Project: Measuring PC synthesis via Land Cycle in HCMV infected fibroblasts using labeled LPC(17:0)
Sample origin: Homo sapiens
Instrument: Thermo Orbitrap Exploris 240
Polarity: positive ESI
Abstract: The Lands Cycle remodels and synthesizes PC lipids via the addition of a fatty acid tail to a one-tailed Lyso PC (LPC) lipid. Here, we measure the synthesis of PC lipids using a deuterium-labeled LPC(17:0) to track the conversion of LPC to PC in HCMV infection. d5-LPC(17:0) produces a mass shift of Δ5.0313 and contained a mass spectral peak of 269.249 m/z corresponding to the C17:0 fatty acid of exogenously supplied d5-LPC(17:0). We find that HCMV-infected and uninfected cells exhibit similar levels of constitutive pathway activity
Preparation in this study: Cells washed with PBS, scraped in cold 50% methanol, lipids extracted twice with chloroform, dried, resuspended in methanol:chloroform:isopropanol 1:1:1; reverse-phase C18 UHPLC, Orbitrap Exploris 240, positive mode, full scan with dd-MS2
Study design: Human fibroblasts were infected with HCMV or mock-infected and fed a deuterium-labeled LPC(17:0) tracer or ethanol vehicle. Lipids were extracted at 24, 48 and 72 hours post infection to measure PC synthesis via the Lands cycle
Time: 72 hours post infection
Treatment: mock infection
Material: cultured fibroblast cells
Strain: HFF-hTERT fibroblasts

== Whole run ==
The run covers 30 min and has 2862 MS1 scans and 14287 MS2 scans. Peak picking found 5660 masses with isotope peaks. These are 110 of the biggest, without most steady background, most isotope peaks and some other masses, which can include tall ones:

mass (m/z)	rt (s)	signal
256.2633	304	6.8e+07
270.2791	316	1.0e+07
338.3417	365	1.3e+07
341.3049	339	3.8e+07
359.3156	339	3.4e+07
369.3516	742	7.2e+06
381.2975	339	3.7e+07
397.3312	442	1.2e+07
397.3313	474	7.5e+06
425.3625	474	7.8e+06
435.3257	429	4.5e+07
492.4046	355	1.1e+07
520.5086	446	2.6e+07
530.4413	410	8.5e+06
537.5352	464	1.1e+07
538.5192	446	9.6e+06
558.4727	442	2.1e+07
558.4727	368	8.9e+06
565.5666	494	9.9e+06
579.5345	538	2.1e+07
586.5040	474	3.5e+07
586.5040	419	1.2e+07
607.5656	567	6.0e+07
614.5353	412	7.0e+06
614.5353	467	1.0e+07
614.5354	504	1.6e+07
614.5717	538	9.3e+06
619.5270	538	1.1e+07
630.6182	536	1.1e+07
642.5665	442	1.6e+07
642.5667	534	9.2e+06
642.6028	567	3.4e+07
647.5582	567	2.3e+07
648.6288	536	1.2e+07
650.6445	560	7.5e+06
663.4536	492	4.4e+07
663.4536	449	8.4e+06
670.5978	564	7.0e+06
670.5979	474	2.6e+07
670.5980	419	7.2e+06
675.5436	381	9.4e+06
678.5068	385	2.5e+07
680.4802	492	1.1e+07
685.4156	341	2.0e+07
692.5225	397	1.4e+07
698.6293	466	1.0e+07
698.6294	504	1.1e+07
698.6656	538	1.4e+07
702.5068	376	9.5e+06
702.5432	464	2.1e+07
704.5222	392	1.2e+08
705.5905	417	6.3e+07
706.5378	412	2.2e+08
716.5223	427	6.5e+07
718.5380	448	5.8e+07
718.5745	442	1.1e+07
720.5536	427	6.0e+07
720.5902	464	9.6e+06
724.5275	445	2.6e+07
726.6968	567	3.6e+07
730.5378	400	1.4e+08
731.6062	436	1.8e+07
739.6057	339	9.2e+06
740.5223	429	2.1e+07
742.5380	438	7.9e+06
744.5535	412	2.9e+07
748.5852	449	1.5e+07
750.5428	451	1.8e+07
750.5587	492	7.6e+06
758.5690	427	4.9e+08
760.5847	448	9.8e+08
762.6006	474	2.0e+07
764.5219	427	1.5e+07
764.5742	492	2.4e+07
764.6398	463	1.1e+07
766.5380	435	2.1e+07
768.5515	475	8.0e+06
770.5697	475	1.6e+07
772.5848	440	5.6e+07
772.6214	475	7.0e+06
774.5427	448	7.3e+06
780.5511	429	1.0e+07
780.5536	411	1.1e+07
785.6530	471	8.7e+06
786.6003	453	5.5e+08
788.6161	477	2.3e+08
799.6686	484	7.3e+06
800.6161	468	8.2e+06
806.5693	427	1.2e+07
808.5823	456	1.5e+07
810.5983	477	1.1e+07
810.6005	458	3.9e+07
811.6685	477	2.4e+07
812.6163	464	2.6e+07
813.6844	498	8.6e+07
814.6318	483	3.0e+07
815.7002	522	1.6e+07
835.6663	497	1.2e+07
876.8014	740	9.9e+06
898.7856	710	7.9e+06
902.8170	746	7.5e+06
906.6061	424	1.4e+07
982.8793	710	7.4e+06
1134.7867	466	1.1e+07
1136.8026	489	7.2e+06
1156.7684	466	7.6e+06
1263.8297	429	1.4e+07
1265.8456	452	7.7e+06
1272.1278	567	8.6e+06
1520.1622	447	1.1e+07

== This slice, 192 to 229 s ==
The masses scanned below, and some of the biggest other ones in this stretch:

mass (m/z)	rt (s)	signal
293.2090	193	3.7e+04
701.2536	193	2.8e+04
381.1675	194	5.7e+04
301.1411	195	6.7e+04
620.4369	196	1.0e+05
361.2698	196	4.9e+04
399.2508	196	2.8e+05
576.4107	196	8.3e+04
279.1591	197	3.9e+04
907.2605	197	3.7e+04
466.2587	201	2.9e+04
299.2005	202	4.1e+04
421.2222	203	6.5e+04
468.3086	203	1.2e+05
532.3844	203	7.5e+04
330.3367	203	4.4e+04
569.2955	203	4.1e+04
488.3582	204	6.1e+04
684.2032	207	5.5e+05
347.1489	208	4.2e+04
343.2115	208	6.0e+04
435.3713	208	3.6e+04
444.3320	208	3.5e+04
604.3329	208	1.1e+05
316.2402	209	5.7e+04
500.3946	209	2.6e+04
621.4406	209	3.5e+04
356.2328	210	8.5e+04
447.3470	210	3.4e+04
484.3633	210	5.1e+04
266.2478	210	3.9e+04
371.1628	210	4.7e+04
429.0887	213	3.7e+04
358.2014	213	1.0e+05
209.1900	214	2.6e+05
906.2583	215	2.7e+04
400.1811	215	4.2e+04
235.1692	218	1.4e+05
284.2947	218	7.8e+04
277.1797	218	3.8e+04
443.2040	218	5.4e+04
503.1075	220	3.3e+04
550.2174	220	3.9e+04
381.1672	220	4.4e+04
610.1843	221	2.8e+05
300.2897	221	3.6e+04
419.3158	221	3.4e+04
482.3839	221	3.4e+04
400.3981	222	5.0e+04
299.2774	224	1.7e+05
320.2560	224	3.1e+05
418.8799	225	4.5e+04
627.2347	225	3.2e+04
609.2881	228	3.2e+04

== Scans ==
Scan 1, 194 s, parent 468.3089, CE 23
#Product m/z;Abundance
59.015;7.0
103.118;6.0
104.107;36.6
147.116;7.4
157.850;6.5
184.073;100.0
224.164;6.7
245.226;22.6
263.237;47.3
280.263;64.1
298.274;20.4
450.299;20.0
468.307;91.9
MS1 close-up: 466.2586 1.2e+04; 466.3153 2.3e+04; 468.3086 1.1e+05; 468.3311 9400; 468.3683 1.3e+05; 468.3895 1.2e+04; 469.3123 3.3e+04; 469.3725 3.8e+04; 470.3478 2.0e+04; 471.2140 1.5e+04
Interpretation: Composition C22H47NO7P+; not identified further. Confidence 1.00.

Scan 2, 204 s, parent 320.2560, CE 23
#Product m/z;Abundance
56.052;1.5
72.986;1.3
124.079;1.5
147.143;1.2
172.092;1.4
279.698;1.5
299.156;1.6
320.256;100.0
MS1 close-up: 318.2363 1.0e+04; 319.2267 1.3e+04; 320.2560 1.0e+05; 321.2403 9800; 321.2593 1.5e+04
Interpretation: Composition C18H35NNaO2+; not identified further. This ion alone may not settle the call.

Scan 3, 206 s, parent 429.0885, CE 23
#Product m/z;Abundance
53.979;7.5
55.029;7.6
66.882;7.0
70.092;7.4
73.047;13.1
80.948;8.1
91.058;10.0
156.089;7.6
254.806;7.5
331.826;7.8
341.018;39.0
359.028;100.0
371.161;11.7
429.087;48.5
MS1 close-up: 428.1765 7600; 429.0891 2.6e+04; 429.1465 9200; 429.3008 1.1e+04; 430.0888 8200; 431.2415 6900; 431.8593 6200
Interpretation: Reads as siloxane background ion. Confidence 0.95.

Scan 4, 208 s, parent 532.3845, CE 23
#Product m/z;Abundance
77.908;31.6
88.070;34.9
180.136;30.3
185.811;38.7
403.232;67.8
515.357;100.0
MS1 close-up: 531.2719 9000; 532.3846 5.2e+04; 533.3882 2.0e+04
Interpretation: Losses from the precursor: NH3 to 515.357. Tentatively CC(C)(C)CC(C)(C)c1ccc(OCCOCCOCCOCCOCCOCCOCCO)cc1 (C28H50O8, [M+NH4]+). A better scan would help confirm this. Confidence 0.62.
Ranked candidates for C28H50O8 [M+NH4]+:
- CC(C)(C)CC(C)(C)c1ccc(OCCOCCOCCOCCOCCOCCOCCO)cc1: 62%
- CCCCCC(C)(C)c1ccc(OCCOCCOCCOCCOCCOCCOCCO)cc1: 4%
- something else: 34%

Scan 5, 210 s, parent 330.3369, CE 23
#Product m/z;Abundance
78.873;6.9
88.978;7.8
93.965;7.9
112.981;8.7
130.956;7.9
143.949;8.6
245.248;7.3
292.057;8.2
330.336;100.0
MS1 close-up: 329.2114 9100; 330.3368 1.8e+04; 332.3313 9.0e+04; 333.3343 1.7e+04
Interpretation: Ion formula probably C20H44NO2+.

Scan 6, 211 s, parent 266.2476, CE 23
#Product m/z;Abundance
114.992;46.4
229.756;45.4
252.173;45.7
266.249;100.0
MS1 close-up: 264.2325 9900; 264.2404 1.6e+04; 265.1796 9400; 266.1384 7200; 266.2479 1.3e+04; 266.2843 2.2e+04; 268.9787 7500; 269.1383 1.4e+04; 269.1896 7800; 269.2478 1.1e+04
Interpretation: Ion formula probably C17H32NO+. The spectrum may be mixed.

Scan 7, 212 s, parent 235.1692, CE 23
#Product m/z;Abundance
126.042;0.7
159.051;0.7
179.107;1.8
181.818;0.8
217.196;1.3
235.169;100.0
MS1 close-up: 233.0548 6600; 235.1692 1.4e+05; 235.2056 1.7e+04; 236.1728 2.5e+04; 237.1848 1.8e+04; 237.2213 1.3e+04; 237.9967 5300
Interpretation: Losses from the precursor: C4H8 to 179.107. Ion formula probably C15H23O2+.

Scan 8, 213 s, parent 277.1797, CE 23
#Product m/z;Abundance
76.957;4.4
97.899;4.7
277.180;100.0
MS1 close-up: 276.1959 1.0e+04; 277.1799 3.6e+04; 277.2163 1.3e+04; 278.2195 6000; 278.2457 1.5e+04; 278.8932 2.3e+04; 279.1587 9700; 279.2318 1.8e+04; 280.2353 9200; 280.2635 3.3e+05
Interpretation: Ion formula probably C17H25O3+. A better scan would help confirm this.

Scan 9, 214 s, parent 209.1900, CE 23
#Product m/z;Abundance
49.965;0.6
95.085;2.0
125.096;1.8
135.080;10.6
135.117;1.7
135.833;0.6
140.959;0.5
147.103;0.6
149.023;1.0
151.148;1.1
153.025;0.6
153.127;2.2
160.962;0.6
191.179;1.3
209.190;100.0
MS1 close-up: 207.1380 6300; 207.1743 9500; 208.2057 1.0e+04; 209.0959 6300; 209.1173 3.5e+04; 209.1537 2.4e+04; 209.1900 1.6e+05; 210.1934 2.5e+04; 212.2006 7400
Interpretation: Losses from the precursor: H2O to 191.179, C4H8 to 153.127. Ion formula probably C14H25O+. A better scan would help confirm this.

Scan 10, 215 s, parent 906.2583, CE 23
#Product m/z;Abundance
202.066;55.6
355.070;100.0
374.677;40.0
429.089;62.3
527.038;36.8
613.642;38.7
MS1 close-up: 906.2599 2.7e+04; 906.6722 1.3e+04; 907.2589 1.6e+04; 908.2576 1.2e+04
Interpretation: Reads as siloxane background ion. A better scan would help confirm this. Confidence 0.93.

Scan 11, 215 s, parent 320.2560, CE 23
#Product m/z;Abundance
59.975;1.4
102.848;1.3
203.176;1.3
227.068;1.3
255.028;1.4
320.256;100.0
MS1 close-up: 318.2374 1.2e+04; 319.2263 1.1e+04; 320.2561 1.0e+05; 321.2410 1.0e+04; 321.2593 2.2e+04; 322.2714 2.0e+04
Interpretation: Ion formula probably C18H35NNaO2+. This ion alone may not settle the call.

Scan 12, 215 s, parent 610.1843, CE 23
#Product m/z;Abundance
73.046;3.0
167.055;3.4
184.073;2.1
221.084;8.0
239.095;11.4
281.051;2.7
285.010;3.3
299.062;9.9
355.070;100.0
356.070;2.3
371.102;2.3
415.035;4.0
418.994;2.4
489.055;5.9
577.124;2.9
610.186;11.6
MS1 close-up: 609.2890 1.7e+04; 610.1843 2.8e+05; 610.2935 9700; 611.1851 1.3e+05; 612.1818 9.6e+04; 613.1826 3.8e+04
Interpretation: Reads as siloxane background ion. Confidence 0.95.

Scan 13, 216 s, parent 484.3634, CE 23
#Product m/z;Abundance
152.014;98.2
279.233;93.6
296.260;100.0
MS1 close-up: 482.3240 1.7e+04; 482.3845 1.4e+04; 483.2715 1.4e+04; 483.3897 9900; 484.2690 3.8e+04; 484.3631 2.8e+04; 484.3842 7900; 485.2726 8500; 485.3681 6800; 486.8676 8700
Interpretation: Ion formula probably C27H50NO6+. The spectrum may be mixed.

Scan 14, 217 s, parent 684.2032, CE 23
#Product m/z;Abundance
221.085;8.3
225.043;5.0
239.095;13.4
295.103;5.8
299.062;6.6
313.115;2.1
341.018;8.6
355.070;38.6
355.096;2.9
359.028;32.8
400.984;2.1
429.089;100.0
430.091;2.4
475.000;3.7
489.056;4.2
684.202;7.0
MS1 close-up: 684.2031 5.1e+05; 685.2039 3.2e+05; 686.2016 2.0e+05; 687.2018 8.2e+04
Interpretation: Reads as siloxane background ion. Confidence 0.95.

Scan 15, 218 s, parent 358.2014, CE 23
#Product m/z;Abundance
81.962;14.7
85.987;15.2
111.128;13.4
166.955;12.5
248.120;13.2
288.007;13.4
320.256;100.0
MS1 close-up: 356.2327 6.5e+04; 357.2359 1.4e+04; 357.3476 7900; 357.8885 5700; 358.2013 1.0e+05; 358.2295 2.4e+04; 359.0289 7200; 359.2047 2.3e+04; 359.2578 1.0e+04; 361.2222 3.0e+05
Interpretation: Ion formula probably C21H28NO4+. A better scan would help confirm this. Some main peaks are unassigned, so the spectrum may be mixed.

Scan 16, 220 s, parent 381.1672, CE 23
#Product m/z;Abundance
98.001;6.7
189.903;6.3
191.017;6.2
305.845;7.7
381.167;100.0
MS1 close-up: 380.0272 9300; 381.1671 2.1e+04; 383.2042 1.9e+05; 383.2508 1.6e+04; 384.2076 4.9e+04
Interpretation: Ion formula probably C21H26NaO5+. This ion alone may not settle the call.

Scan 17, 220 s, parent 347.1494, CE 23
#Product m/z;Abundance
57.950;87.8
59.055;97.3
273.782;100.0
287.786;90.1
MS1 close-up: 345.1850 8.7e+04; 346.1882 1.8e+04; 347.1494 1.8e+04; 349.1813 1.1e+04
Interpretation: Ion formula probably C19H23O6+. A better scan would help confirm this. Some main peaks are unassigned, so the spectrum may be mixed.

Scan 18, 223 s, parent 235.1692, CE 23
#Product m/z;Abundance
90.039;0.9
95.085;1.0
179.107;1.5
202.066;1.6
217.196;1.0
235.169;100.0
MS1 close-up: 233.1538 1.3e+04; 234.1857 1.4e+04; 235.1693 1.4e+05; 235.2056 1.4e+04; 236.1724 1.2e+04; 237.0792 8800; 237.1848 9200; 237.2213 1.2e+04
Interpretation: Losses from the precursor: C4H8 to 179.107. Composition C15H23O2+; not identified further. A better scan would help confirm this.

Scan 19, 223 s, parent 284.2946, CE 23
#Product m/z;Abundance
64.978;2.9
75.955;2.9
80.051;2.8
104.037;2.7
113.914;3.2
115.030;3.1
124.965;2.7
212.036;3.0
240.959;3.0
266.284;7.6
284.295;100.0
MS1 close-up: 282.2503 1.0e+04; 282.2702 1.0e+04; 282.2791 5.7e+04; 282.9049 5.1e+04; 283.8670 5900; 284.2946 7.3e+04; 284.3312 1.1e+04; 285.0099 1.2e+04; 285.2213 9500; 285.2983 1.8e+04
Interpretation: Losses from the precursor: H2O to 266.284. Ion formula probably C18H38NO+.

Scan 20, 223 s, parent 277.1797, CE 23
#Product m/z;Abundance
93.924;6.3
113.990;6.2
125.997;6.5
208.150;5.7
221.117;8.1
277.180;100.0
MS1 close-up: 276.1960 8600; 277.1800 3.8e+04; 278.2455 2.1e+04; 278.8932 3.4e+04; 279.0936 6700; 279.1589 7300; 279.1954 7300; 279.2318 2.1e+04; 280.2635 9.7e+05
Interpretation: Losses from the precursor: C4H8 to 221.117. Ion formula probably C17H25O3+. A better scan would help confirm this.

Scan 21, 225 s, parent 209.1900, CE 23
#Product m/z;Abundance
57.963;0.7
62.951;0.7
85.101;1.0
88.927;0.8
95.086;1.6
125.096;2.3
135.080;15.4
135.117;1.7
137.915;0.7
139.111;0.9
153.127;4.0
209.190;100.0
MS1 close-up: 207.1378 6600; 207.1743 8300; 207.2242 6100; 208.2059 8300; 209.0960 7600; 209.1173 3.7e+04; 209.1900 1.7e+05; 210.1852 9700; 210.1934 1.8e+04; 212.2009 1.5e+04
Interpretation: Losses from the precursor: C4H8 to 153.127. Assigned ions: 153.127 C10H17O+, 125.096 C8H13O+. Composition C14H25O+; not identified further.

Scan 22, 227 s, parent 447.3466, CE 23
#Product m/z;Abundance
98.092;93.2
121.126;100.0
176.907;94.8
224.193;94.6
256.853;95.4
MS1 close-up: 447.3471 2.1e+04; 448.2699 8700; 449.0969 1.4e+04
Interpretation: Ion formula probably C28H47O4+. Some main peaks are unassigned, so the spectrum may be mixed.

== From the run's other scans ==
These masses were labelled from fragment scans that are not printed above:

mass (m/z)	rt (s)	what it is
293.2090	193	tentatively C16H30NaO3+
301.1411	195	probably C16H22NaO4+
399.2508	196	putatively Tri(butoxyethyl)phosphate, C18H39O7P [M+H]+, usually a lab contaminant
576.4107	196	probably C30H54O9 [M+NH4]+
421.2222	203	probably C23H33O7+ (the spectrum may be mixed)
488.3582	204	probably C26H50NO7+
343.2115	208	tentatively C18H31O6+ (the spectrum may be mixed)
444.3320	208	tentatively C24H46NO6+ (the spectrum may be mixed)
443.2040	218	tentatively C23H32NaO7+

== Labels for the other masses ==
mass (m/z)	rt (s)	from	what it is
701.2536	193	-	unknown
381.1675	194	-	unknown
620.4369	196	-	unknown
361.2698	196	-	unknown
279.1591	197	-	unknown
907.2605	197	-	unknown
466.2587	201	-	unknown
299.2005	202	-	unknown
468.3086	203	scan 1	C22H47NO7P+
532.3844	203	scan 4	tentatively CC(C)(C)CC(C)(C)c1ccc(OCCOCCOCCOCCOCCOCCOCCO)cc1, C28H50O8 [M+NH4]+, usually a lab contaminant
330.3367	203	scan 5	tentatively C20H44NO2+
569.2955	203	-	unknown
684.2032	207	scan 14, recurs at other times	probably a siloxane background ion (perhaps background, or a peak's tail)
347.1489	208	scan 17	tentatively C19H23O6+ (the spectrum may be mixed)
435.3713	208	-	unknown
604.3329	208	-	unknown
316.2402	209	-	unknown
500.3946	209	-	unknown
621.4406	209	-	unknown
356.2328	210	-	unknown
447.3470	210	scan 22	tentatively C28H47O4+ (the spectrum may be mixed)
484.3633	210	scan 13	tentatively C27H50NO6+ (the spectrum may be mixed)
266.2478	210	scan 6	tentatively C17H32NO+ (the spectrum may be mixed)
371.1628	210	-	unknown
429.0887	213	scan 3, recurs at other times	probably a siloxane background ion (perhaps background, or a peak's tail)
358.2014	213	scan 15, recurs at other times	tentatively C21H28NO4+ (the spectrum may be mixed) (perhaps background, or a peak's tail)
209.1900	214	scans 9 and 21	tentatively C14H25O+
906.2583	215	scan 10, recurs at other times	probably a siloxane background ion (perhaps background, or a peak's tail)
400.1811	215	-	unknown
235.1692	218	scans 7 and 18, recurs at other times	tentatively C15H23O2+ (perhaps background, or a peak's tail)
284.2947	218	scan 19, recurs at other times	tentatively C18H38NO+ (perhaps background, or a peak's tail)
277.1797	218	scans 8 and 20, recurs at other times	tentatively C17H25O3+ (perhaps background, or a peak's tail)
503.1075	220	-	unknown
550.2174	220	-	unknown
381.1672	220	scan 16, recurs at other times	tentatively C21H26NaO5+ (perhaps background, or a peak's tail)
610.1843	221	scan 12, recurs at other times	probably a siloxane background ion (perhaps background, or a peak's tail)
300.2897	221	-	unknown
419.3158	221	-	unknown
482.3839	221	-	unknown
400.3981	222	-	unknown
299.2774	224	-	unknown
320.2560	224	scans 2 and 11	probably C18H35NNaO2+
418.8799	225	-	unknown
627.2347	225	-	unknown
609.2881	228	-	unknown